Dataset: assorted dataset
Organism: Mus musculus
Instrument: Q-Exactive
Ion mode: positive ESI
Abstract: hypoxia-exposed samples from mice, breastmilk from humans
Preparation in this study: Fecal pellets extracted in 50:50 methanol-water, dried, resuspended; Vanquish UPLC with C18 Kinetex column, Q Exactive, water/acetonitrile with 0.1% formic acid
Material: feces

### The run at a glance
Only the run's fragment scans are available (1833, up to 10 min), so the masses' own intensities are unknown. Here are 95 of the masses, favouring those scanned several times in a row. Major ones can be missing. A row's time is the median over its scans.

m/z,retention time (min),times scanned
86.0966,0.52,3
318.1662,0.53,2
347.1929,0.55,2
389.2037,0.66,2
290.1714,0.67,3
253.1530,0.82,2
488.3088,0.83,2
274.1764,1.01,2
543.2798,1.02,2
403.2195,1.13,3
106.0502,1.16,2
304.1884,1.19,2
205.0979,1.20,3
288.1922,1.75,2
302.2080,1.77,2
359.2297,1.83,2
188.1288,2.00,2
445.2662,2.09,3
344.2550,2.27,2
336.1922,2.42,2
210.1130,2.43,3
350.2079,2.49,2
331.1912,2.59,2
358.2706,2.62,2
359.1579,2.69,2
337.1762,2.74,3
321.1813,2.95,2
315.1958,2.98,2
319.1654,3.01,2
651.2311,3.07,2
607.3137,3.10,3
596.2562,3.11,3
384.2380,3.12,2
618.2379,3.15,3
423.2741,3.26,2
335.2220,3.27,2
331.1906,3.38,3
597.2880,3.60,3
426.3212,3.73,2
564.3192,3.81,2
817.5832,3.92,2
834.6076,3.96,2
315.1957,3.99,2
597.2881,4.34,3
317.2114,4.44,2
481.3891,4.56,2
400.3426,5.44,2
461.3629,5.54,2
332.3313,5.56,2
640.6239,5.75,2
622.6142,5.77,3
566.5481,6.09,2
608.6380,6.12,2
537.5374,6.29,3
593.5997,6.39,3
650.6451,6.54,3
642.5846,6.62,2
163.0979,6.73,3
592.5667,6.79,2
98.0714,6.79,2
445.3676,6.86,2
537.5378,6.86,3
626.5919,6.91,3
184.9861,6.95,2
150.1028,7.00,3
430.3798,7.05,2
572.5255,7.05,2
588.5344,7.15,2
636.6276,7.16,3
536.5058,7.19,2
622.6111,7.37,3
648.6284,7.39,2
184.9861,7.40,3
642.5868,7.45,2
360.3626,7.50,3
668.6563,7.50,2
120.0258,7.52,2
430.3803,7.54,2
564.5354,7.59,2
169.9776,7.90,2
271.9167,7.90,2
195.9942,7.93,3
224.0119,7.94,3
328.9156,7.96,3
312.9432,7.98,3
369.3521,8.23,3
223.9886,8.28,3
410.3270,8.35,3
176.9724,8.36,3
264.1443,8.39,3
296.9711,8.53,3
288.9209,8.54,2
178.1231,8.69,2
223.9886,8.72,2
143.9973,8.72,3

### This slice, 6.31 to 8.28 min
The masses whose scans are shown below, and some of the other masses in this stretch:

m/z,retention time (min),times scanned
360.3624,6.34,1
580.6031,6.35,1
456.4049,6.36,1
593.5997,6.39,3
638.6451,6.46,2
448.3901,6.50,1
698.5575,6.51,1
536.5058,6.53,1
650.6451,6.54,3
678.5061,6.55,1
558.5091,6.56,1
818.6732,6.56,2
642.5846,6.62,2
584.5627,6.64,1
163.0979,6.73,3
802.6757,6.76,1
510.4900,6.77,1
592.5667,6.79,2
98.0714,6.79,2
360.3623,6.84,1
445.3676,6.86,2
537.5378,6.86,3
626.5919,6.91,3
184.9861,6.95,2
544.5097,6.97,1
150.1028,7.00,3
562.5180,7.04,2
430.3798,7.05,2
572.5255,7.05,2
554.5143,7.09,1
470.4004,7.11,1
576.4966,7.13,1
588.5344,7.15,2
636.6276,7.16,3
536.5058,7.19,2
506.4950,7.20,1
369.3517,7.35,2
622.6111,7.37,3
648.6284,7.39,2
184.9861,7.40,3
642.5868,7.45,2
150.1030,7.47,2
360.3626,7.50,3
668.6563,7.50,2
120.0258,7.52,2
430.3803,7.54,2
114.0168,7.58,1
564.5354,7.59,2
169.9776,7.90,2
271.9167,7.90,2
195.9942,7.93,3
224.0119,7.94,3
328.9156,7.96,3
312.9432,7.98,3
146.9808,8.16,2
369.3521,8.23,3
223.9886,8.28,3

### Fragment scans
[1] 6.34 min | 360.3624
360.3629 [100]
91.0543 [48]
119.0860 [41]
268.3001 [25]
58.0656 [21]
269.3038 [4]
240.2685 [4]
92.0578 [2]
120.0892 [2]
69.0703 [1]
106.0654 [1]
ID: [M]+ of C25H46N; a weak lead is (4-ethylphenyl)methyl-dimethyl-tetradecylazanium, CCCCCCCCCCCCCC[N+](C)(C)Cc1ccc(CC)cc1 or something close to it. Likely class: Benzene and substituted derivatives.
Structure candidates for C25H46N [M]+, most likely first: (4-ethylphenyl)methyl-dimethyl-tetradecylazanium, CCCCCCCCCCCCCC[N+](C)(C)Cc1ccc(CC)cc1: 0.30; Cetalkonium, CCCCCCCCCCCCCCCC[N+](C)(C)Cc1ccccc1: 0.13; something else: 0.57
Peak assignments: m/z 58.0656 C3H8N+; m/z 91.0543 C7H7+; m/z 119.0860 C9H11+; m/z 240.2685 C16H34N+ (C9H12 lost); m/z 268.3001 C18H38N+ (C7H8 lost); m/z 360.3629 C25H46N+ precursor

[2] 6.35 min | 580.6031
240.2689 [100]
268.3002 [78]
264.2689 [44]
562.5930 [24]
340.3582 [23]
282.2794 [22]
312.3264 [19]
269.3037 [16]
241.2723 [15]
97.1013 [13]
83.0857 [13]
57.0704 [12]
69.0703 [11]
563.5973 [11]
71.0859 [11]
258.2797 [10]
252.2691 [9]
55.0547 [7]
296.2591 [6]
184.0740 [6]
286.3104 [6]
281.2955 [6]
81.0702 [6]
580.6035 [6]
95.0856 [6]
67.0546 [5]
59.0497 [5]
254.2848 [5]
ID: Likely formula C38H77NO2 ([M+H]+, ion C38H78NO2+).
Structure candidates for C38H77NO2 [M+H]+, most likely first: N-[(2S,3R)-3-hydroxyoctadecan-2-yl]icosanamide, CCCCCCCCCCCCCCCCCCCC(=O)NC(C)C(O)CCCCCCCCCCCCCCC: 0.07; CCCCCCCCCCCCCCCCCCCCCC(=O)NC(C)C(O)CCCCCCCCCCCCC (in silico): 0.05; CCCCCCCCCCCCCCCCCCCCCC(=O)NC(O)CCCCCCCCCCCCCCC (in silico): 0.04; something else: 0.84
Peak assignments: m/z 55.0547 C4H7+; m/z 57.0704 C4H9+; m/z 59.0497 C3H7O+; m/z 67.0546 C5H7+; m/z 69.0703 C5H9+; m/z 71.0859 C5H11+; m/z 81.0702 C6H9+; m/z 83.0857 C6H11+; m/z 95.0856 C7H11+; m/z 97.1013 C7H13+; m/z 240.2689 C16H34N+; m/z 252.2691 C17H34N+; m/z 254.2848 C17H36N+; m/z 258.2797 C16H36NO+; m/z 264.2689 C18H34N+; m/z 268.3002 C18H38N+; m/z 282.2794 C18H36NO+; m/z 286.3104 C18H40NO+; m/z 312.3264 C20H42NO+; m/z 340.3582 C22H46NO+; m/z 562.5930 C38H76NO+ (H2O lost); m/z 580.6035 C38H78NO2+ precursor

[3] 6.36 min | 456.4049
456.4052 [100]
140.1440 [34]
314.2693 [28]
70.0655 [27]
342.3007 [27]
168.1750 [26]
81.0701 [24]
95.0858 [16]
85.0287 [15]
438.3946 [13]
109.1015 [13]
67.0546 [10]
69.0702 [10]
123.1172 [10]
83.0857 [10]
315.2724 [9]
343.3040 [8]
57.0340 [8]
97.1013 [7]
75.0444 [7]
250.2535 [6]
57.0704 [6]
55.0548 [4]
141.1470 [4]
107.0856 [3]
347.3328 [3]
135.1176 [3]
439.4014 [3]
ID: Best ion formula, uncertain: C27H54NO4+.
Peak assignments: m/z 55.0548 C4H7+; m/z 57.0340 C3H5O+; m/z 57.0704 C4H9+; m/z 67.0546 C5H7+; m/z 69.0702 C5H9+; m/z 70.0655 C4H8N+; m/z 75.0444 C3H7O2+; m/z 81.0701 C6H9+; m/z 83.0857 C6H11+; m/z 85.0287 C4H5O2+; m/z 95.0858 C7H11+; m/z 97.1013 C7H13+; m/z 107.0856 C8H11+; m/z 109.1015 C8H13+; m/z 123.1172 C9H15+; m/z 135.1176 C10H15+; m/z 140.1440 C9H18N+; m/z 168.1750 C11H22N+; m/z 250.2535 C17H32N+; m/z 314.2693 C18H36NO3+ (C9H18O lost); m/z 342.3007 C20H40NO3+ (C7H14O lost); m/z 347.3328 C24H43O+; m/z 438.3946 C27H52NO3+ (H2O lost); m/z 456.4052 C27H54NO4+ precursor

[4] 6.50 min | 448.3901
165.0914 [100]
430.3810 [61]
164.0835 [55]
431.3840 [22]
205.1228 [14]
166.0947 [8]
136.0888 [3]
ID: C27H50N3O2+ fits the precursor's mass; [M+H]+ of C27H49N3O2. Structure not assigned.
Peak assignments: m/z 164.0835 C10H12O2+•; m/z 165.0914 C10H13O2+; m/z 205.1228 C13H17O2+; m/z 430.3810 C27H48N3O+ (H2O lost)

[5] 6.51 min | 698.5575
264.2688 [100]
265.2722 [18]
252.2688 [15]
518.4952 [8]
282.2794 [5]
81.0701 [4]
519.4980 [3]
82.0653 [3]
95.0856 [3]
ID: Fragments are those of a hexosylceramide. Mass fits HexCer 18:1;O2/16:1, C40H75NO8, as [M+H]+.
Peak assignments: m/z 252.2688 C17H34N+; m/z 264.2688 C18H34N+; m/z 282.2794 C18H36NO+; m/z 518.4952 C34H64NO2+ (C6H12O6 lost)

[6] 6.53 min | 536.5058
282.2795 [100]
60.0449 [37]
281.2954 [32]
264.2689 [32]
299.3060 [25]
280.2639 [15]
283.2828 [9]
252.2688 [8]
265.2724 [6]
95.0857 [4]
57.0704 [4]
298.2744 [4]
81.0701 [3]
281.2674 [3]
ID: The fragments point to ceramide: Cer 18:1;O2/16:1, C34H65NO3, [M+H]+.
Peak assignments: m/z 60.0449 C2H6NO+; m/z 95.0857 C7H11+; m/z 252.2688 C17H34N+; m/z 264.2689 C18H34N+; m/z 280.2639 C18H34NO+; m/z 282.2795 C18H36NO+

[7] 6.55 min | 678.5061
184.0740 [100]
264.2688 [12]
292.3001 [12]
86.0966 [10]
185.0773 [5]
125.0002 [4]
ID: PC 28:0, C36H72NO8P, [M+H]+; phosphatidylcholine by its class-specific fragments.
Peak assignments: m/z 86.0966 C5H12N+; m/z 125.0002 C2H6O4P+; m/z 184.0740 C5H15NO4P+; m/z 264.2688 C18H34N+; m/z 292.3001 C20H38N+

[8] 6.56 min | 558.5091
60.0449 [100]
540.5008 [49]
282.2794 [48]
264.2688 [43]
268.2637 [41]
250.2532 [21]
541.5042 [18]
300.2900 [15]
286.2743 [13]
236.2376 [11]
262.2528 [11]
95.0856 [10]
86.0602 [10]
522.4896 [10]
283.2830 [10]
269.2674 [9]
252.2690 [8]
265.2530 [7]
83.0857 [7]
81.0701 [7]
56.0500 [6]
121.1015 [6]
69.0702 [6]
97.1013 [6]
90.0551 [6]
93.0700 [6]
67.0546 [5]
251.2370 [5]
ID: Likely formula C33H67NO5 ([M+H]+, ion C33H68NO5+). Likely class: Sphingolipids.
Peak assignments: m/z 56.0500 C3H6N+; m/z 60.0449 C2H6NO+; m/z 67.0546 C5H7+; m/z 69.0702 C5H9+; m/z 81.0701 C6H9+; m/z 83.0857 C6H11+; m/z 86.0602 C4H8NO+; m/z 90.0551 C3H8NO2+; m/z 93.0700 C7H9+; m/z 95.0856 C7H11+; m/z 97.1013 C7H13+; m/z 121.1015 C9H13+; m/z 236.2376 C16H30N+; m/z 250.2532 C17H32N+; m/z 251.2370 C17H31O+; m/z 252.2690 C17H34N+; m/z 262.2528 C18H32N+; m/z 264.2688 C18H34N+; m/z 265.2530 C18H33O+; m/z 268.2637 C17H34NO+; m/z 282.2794 C18H36NO+; m/z 286.2743 C17H36NO2+; m/z 300.2900 C18H38NO2+; m/z 522.4896 C33H64NO3+ (2 H2O lost); m/z 540.5008 C33H66NO4+ (H2O lost)

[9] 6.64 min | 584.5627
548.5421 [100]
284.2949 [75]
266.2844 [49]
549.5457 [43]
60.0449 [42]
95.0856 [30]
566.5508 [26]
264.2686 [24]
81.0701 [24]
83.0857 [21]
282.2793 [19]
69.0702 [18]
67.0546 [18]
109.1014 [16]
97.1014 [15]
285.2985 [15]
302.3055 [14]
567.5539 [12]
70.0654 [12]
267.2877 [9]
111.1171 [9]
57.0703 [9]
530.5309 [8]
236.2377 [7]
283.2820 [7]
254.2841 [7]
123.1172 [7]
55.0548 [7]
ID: C36H74NO4+ fits the precursor's mass; [M+H]+ of C36H73NO4. Structure not assigned.
Peak assignments: m/z 55.0548 C4H7+; m/z 57.0703 C4H9+; m/z 60.0449 C2H6NO+; m/z 67.0546 C5H7+; m/z 69.0702 C5H9+; m/z 70.0654 C4H8N+; m/z 81.0701 C6H9+; m/z 83.0857 C6H11+; m/z 95.0856 C7H11+; m/z 97.1014 C7H13+; m/z 109.1014 C8H13+; m/z 111.1171 C8H15+; m/z 123.1172 C9H15+; m/z 236.2377 C16H30N+; m/z 254.2841 C17H36N+; m/z 264.2686 C18H34N+; m/z 266.2844 C18H36N+; m/z 282.2793 C18H36NO+; m/z 284.2949 C18H38NO+; m/z 302.3055 C18H40NO2+; m/z 530.5309 C36H68NO+ (3 H2O lost); m/z 548.5421 C36H70NO2+ (2 H2O lost); m/z 566.5508 C36H72NO3+ (H2O lost)

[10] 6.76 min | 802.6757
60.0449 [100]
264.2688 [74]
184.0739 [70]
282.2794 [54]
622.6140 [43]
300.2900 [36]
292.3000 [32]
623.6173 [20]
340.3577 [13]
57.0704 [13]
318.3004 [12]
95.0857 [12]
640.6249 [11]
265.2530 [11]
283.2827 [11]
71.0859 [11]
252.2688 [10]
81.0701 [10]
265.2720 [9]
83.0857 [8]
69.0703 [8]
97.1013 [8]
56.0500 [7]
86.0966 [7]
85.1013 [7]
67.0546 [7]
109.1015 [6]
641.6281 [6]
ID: Mass differences fit C6H10O5 to 640.6249, C6H12O6 to 622.6140. Fragments with one fitting formula: 109.1015 C8H13+, 97.1013 C7H13+, 95.0857 C7H11+, 86.0966 C5H12N+, 85.1013 C6H13+, 83.0857 C6H11+, 81.0701 C6H9+, 71.0859 C5H11+, 69.0703 C5H9+, 67.0546 C5H7+, 60.0449 C2H6NO+, 57.0704 C4H9+, 56.0500 C3H6N+.

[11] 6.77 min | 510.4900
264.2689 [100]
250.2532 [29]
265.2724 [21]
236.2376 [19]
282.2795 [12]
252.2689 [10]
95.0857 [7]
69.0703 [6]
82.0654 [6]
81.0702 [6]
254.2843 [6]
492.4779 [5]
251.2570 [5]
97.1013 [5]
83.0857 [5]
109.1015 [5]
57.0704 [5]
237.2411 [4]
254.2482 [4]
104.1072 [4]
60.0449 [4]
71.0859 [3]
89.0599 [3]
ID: The fragments point to ceramide: Cer 18:1;O2/14:0, C32H63NO3, [M+H]+.
Peak assignments: m/z 57.0704 C4H9+; m/z 69.0703 C5H9+; m/z 81.0702 C6H9+; m/z 82.0654 C5H8N+; m/z 83.0857 C6H11+; m/z 95.0857 C7H11+; m/z 97.1013 C7H13+; m/z 109.1015 C8H13+; m/z 236.2376 C16H30N+; m/z 250.2532 C17H32N+; m/z 252.2689 C17H34N+; m/z 254.2843 C17H36N+; m/z 264.2689 C18H34N+; m/z 282.2795 C18H36NO+; m/z 492.4779 C32H62NO2+ (H2O lost)

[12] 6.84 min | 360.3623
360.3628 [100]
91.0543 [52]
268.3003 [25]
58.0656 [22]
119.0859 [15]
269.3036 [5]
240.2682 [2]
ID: [M]+ of C25H46N; a weak lead is (4-ethylphenyl)methyl-dimethyl-tetradecylazanium, CCCCCCCCCCCCCC[N+](C)(C)Cc1ccc(CC)cc1 or something close to it. Likely class: Benzene and substituted derivatives.
Structure candidates for C25H46N [M]+, most likely first: (4-ethylphenyl)methyl-dimethyl-tetradecylazanium, CCCCCCCCCCCCCC[N+](C)(C)Cc1ccc(CC)cc1: 0.30; Cetalkonium, CCCCCCCCCCCCCCCC[N+](C)(C)Cc1ccccc1: 0.13; something else: 0.57
Peak assignments: m/z 58.0656 C3H8N+; m/z 91.0543 C7H7+; m/z 119.0859 C9H11+; m/z 268.3003 C18H38N+ (C7H8 lost); m/z 360.3628 C25H46N+ precursor

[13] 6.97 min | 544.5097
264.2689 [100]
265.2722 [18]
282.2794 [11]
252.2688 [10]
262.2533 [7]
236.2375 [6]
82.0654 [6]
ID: Fragments are those of a ceramide. Mass fits Cer 18:1;O2/18:2, C36H67NO3, as [M+H-H2O]+.
Peak assignments: m/z 82.0654 C5H8N+; m/z 236.2375 C16H30N+; m/z 252.2688 C17H34N+; m/z 262.2533 C18H32N+; m/z 264.2689 C18H34N+; m/z 282.2794 C18H36NO+

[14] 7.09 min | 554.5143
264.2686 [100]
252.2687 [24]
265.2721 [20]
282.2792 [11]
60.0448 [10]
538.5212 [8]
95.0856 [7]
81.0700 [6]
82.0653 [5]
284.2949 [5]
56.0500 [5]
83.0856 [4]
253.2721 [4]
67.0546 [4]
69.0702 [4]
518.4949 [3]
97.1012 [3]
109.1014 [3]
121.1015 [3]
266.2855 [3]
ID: The ion is C34H68NO4+.
Peak assignments: m/z 56.0500 C3H6N+; m/z 60.0448 C2H6NO+; m/z 67.0546 C5H7+; m/z 81.0700 C6H9+; m/z 82.0653 C5H8N+; m/z 83.0856 C6H11+; m/z 95.0856 C7H11+; m/z 252.2687 C17H34N+; m/z 264.2686 C18H34N+; m/z 282.2792 C18H36NO+; m/z 284.2949 C18H38NO+

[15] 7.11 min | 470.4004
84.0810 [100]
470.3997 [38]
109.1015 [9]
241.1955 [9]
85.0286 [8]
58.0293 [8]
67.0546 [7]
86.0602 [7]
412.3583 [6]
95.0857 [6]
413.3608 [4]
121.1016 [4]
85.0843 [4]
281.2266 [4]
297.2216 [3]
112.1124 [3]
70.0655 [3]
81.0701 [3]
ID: Best ion formula, uncertain: C31H52NO2+.
Structure candidates for C31H51NO2 [M+H]+, most likely first: CC(=O)OC1CCC2(C)C(CC=C3C2CCC2(C)C3CCC2C(C)CC2NCCC2C(C)C)C1 (in silico): 0.10; CCC(C(C)C)C1NC1C(C)C1CCC2C3CC=C4CC(OC(C)=O)CCC4(C)C3CCC12C: 0.08; something else: 0.82
Peak assignments: m/z 58.0293 C2H4NO+; m/z 67.0546 C5H7+; m/z 84.0810 C5H10N+; m/z 85.0286 C4H5O2+; m/z 86.0602 C4H8NO+; m/z 95.0857 C7H11+; m/z 109.1015 C8H13+; m/z 241.1955 C18H25+; m/z 412.3583 C28H46NO+ (C3H6O lost); m/z 470.3997 C31H52NO2+ precursor

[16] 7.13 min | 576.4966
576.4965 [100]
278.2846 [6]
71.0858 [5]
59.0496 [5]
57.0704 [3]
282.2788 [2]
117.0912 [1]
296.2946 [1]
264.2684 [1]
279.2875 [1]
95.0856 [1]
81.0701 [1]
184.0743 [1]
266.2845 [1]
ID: [M+Na]+ of Cer 34:1;O3, C34H67NO4. Another ion of the same compound would help confirm this.
Peak assignments: m/z 57.0704 C4H9+; m/z 59.0496 C3H7O+; m/z 71.0858 C5H11+; m/z 81.0701 C6H9+; m/z 95.0856 C7H11+; m/z 117.0912 C6H13O2+; m/z 264.2684 C18H34N+; m/z 266.2845 C18H36N+; m/z 278.2846 C19H36N+; m/z 282.2788 C18H36NO+; m/z 296.2946 C19H38NO+; m/z 576.4965 C34H67NNaO4+ precursor

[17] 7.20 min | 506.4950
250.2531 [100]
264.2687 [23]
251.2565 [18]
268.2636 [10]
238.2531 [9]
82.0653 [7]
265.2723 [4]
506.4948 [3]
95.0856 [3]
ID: Likely formula C33H65NO3 ([M+H-H2O]+, ion C33H64NO2+). Likely class: Sphingolipids.
Peak assignments: m/z 82.0653 C5H8N+; m/z 238.2531 C16H32N+; m/z 250.2531 C17H32N+; m/z 264.2687 C18H34N+; m/z 268.2636 C17H34NO+; m/z 506.4948 C33H64NO2+ precursor

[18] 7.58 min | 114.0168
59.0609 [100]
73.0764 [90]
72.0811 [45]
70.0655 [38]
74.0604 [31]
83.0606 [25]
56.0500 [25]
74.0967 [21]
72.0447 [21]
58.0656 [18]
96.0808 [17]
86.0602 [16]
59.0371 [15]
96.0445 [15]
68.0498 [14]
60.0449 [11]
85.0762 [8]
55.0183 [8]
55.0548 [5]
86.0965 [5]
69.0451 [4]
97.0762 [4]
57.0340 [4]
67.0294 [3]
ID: Unassigned.

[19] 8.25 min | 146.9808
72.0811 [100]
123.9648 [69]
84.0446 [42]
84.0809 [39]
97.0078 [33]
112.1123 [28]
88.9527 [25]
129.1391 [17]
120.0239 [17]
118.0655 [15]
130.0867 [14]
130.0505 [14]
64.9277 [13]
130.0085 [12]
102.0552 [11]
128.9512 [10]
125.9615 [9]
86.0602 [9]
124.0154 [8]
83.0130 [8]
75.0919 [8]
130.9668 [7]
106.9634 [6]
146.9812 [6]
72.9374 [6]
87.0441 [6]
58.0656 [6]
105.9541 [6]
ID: Reads as inorganic or metal-containing ion. This scan alone may not settle the call.

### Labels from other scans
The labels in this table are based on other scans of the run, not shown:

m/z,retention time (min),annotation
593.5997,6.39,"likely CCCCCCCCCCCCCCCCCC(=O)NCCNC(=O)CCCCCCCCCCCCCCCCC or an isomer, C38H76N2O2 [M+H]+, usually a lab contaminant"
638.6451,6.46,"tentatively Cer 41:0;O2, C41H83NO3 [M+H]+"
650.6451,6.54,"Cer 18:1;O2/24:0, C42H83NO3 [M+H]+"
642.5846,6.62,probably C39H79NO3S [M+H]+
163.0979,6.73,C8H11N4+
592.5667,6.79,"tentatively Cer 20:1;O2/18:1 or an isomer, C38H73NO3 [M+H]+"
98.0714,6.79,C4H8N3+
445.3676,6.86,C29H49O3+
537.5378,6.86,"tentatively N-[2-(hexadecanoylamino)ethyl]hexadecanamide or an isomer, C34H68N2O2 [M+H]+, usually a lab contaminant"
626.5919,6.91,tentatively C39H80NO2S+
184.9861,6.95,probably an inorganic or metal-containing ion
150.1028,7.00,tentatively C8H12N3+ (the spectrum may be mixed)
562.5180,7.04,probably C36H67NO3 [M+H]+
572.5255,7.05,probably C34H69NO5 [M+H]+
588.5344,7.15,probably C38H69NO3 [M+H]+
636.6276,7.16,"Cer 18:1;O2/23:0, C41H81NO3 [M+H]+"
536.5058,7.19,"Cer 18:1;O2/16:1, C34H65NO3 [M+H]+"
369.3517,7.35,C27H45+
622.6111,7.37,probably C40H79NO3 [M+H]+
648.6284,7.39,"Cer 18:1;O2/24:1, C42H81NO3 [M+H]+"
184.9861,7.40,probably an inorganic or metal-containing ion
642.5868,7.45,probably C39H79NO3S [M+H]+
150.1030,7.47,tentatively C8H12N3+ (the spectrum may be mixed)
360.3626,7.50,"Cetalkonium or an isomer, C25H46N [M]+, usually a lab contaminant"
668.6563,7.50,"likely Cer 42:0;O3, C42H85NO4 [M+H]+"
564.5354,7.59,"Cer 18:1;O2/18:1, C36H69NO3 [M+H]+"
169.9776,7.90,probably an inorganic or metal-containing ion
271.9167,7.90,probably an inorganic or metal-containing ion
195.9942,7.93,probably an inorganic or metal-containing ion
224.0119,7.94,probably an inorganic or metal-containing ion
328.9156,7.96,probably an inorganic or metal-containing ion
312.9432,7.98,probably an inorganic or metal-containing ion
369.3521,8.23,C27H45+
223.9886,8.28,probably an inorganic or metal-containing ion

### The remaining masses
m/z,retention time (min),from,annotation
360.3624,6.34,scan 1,"tentatively (4-ethylphenyl)methyl-dimethyl-tetradecylazanium or an isomer, C25H46N [M]+, usually a lab contaminant"
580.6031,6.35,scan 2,probably C38H77NO2 [M+H]+
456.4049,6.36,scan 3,tentatively C27H54NO4+
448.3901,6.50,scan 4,probably C27H49N3O2 [M+H]+
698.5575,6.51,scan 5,"HexCer 18:1;O2/16:1, C40H75NO8 [M+H]+"
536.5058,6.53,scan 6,"Cer 18:1;O2/16:1, C34H65NO3 [M+H]+"
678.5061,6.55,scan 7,"PC 28:0, C36H72NO8P [M+H]+"
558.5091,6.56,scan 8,probably C33H67NO5 [M+H]+
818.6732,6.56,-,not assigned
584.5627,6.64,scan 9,probably C36H73NO4 [M+H]+
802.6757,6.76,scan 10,not assigned
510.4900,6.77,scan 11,"Cer 18:1;O2/14:0, C32H63NO3 [M+H]+"
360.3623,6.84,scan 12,"tentatively (4-ethylphenyl)methyl-dimethyl-tetradecylazanium or an isomer, C25H46N [M]+, usually a lab contaminant"
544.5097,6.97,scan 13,"Cer 18:1;O2/18:2, C36H67NO3 [M+H-H2O]+"
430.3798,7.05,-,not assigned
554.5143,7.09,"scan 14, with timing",probably [M+H]+ of the molecule that gives 576.4966 (likely Cer 34:1;O3)
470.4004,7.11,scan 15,tentatively C31H52NO2+
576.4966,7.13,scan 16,"likely Cer 34:1;O3, C34H67NO4 [M+Na]+"
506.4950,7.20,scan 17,probably C33H65NO3 [M+H-H2O]+
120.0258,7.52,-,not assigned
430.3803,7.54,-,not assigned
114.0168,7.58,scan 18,not assigned
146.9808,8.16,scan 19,probably an inorganic or metal-containing ion

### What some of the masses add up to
- At 7.13 min, 2 masses probably come from one molecule, likely Cer 34:1;O3 (C34H67NO4): 576.4966 [M+Na]+ and 554.5143 [M+H]+.